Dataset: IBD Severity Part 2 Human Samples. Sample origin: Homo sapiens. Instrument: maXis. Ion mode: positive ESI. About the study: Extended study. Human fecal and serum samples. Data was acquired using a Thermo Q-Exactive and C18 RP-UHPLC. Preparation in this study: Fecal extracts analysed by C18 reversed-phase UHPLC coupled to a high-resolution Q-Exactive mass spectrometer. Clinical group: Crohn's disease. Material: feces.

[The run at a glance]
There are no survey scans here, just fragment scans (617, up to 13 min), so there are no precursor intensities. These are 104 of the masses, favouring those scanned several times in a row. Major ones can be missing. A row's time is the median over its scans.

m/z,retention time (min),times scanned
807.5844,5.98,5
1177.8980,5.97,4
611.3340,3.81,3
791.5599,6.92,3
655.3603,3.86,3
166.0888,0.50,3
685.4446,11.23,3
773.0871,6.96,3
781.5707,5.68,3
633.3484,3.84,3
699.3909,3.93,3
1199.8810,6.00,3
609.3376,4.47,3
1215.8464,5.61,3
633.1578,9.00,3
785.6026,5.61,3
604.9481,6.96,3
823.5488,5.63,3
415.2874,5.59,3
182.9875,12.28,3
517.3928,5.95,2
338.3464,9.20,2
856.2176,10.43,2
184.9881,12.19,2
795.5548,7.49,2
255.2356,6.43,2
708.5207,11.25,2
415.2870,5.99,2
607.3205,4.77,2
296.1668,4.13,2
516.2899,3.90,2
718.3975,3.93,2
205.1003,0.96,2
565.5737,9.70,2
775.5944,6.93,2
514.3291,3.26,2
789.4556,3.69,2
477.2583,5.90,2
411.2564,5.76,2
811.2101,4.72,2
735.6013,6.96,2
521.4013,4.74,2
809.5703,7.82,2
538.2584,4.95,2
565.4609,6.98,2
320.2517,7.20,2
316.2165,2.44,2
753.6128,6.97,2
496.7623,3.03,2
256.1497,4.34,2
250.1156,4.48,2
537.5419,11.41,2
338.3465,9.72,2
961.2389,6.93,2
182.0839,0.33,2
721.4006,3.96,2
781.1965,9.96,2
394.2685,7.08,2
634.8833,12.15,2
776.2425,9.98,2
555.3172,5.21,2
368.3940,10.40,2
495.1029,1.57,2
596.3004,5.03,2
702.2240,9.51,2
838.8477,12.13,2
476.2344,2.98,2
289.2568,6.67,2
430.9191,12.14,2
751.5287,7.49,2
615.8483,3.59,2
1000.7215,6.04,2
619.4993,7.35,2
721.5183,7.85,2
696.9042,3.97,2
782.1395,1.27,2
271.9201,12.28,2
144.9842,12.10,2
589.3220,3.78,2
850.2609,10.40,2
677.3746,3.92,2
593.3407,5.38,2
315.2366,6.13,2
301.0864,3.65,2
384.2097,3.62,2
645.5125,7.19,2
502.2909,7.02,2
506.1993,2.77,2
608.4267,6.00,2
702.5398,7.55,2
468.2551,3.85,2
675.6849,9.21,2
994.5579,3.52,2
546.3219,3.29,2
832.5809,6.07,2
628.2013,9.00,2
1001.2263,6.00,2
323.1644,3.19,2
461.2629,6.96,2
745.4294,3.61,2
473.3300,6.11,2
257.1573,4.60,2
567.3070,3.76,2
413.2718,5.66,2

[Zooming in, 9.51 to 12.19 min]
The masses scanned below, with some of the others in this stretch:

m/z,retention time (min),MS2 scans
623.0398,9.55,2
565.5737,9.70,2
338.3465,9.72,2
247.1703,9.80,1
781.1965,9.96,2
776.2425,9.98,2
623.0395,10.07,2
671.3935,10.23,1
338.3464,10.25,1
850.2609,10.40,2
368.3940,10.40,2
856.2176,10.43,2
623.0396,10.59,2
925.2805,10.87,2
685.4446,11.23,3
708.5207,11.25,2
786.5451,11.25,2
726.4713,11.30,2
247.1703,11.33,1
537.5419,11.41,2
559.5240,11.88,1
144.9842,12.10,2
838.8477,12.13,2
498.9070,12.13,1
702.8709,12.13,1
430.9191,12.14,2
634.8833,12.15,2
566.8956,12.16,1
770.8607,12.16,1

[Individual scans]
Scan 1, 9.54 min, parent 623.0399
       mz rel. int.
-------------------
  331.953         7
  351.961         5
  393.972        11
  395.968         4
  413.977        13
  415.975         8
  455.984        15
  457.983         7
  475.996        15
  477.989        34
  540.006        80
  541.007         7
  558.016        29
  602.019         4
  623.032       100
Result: Likely inorganic or metal-containing ion. A better scan would help confirm this. Confidence 0.72.

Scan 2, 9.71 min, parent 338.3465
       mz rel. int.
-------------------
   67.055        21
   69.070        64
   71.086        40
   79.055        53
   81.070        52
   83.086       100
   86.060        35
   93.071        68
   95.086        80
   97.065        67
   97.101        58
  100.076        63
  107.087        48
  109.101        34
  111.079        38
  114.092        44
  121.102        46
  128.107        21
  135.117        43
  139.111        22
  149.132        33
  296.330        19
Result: C22H44NO+; most likely C22H43NO as [M+H]+. No structure assigned. Confidence 0.72.
Peak formulas, by exact mass: 296.330 C20H42N+ (C2H2O lost); 149.132 C11H17+; 139.111 C9H15O+; 135.117 C10H15+; 128.107 C7H14NO+; 121.102 C9H13+; 114.092 C6H12NO+; 111.079 C7H11O+; 109.101 C8H13+; 100.076 C5H10NO+; 97.101 C7H13+; 97.065 C6H9O+; 95.086 C7H11+; 93.071 C7H9+; 86.060 C4H8NO+; 83.086 C6H11+; 81.070 C6H9+; 79.055 C6H7+; 71.086 C5H11+; 69.070 C5H9+; 67.055 C5H7+

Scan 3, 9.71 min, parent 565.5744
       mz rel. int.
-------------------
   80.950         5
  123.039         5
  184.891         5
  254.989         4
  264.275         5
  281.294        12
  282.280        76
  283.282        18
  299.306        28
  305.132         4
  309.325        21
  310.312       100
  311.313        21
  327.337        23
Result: [M+H]+ of C36H72N2O2; probably N-[2-(hexadecanoylamino)ethyl]octadecanamide, CCCCCCCCCCCCCCCCCC(=O)NCCNC(=O)CCCCCCCCCCCCCCC or a near isomer. Confidence 0.73.
Peak formulas, by exact mass: 327.337 C20H43N2O+; 310.312 C20H40NO+; 309.325 C20H41N2+; 299.306 C18H39N2O+; 282.280 C18H36NO+; 281.294 C18H37N2+

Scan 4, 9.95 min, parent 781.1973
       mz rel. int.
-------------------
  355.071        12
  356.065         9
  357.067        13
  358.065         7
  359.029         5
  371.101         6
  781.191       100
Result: Likely siloxane background ion. A better scan would help confirm this. Confidence 0.89.

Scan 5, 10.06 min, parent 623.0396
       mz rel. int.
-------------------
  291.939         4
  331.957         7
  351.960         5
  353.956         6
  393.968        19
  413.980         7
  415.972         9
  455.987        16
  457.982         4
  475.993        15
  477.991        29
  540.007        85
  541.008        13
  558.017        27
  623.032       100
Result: Likely inorganic or metal-containing ion. A better scan would help confirm this. Confidence 0.70.

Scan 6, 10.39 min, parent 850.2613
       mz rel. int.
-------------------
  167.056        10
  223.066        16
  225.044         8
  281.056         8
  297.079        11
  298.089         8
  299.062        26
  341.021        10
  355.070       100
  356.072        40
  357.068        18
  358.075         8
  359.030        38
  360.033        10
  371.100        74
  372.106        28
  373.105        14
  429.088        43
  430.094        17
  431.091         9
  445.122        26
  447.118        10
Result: Likely siloxane background ion. Confidence 0.95.

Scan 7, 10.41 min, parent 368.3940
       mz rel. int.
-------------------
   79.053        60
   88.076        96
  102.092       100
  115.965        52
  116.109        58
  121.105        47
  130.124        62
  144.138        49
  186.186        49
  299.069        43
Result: C24H50NO+; most likely C24H49NO as [M+H]+. No structure assigned. A better scan would help confirm this. Confidence 0.87.
Ranked candidates for C24H49NO [M+H]+: tetracosanamide, CCCCCCCCCCCCCCCCCCCCCCCC(N)=O (0.33); 4-icosylmorpholine, CCCCCCCCCCCCCCCCCCCCN1CCOCC1 (0.03); not listed (0.64)
Peak formulas, by exact mass: 186.186 C11H24NO+; 144.138 C8H18NO+; 102.092 C5H12NO+; 88.076 C4H10NO+; 79.053 C6H7+

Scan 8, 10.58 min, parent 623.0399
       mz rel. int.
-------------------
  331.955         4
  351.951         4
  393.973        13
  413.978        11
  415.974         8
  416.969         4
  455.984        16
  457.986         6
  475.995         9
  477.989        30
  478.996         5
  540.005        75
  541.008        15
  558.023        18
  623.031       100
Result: Likely inorganic or metal-containing ion. A better scan would help confirm this. Confidence 0.75.

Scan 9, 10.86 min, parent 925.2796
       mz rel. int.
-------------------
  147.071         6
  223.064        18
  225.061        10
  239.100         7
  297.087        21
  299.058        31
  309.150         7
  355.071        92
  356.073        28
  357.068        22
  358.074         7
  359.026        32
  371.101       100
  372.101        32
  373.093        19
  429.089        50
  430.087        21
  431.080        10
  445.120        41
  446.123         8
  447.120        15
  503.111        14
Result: Likely siloxane background ion. Confidence 0.95.

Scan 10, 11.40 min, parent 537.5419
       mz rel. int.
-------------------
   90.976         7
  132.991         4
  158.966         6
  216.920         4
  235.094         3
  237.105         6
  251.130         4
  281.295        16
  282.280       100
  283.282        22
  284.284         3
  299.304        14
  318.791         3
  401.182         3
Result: Tentatively N-[2-(hexadecanoylamino)ethyl]hexadecanamide, CCCCCCCCCCCCCCCC(=O)NCCNC(=O)CCCCCCCCCCCCCCC or a related isomer (C34H68N2O2, [M+H]+). Confidence 0.60.
Peak formulas, by exact mass: 299.304 C18H39N2O+; 282.280 C18H36NO+; 281.295 C18H37N2+

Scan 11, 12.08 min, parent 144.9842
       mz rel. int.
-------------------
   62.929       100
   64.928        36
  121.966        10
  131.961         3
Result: Likely inorganic or metal-containing ion. Confidence 0.80.

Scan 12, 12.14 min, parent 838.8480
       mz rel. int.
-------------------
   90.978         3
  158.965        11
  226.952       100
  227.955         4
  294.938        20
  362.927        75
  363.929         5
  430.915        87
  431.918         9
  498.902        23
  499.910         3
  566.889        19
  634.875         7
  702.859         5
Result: Reads as salt cluster ion (C12H8O20F6Na11+). Confidence 0.89.

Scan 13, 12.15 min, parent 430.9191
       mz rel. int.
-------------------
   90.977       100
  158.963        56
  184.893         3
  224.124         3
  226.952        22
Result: Reads as salt cluster ion (C6H6O12Na7+). Confidence 0.84.

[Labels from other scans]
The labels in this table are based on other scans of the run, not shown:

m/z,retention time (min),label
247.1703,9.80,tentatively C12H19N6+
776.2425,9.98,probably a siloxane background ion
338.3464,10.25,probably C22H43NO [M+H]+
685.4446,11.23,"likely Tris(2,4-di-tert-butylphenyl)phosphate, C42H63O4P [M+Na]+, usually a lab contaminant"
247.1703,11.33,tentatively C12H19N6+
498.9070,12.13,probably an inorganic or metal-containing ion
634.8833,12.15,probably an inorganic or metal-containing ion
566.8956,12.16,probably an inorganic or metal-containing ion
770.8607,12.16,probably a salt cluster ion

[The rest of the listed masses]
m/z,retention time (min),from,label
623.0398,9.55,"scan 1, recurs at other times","probably an inorganic or metal-containing ion (perhaps background, or a peak's tail)"
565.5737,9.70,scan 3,"likely N-[2-(hexadecanoylamino)ethyl]octadecanamide or an isomer, C36H72N2O2 [M+H]+, usually a lab contaminant"
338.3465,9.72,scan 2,probably C22H43NO [M+H]+
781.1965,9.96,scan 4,probably a siloxane background ion
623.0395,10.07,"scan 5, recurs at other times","probably an inorganic or metal-containing ion (perhaps background, or a peak's tail)"
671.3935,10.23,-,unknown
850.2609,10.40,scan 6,probably a siloxane background ion
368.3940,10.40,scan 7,probably C24H49NO [M+H]+
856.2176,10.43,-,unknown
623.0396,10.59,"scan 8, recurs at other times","probably an inorganic or metal-containing ion (perhaps background, or a peak's tail)"
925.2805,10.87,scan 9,probably a siloxane background ion
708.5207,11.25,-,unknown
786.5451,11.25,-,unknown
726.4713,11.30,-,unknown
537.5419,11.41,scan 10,"tentatively N-[2-(hexadecanoylamino)ethyl]hexadecanamide or an isomer, C34H68N2O2 [M+H]+, usually a lab contaminant"
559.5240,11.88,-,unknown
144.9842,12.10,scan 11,probably an inorganic or metal-containing ion
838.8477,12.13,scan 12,probably a salt cluster ion
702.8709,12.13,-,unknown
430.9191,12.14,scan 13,probably a salt cluster ion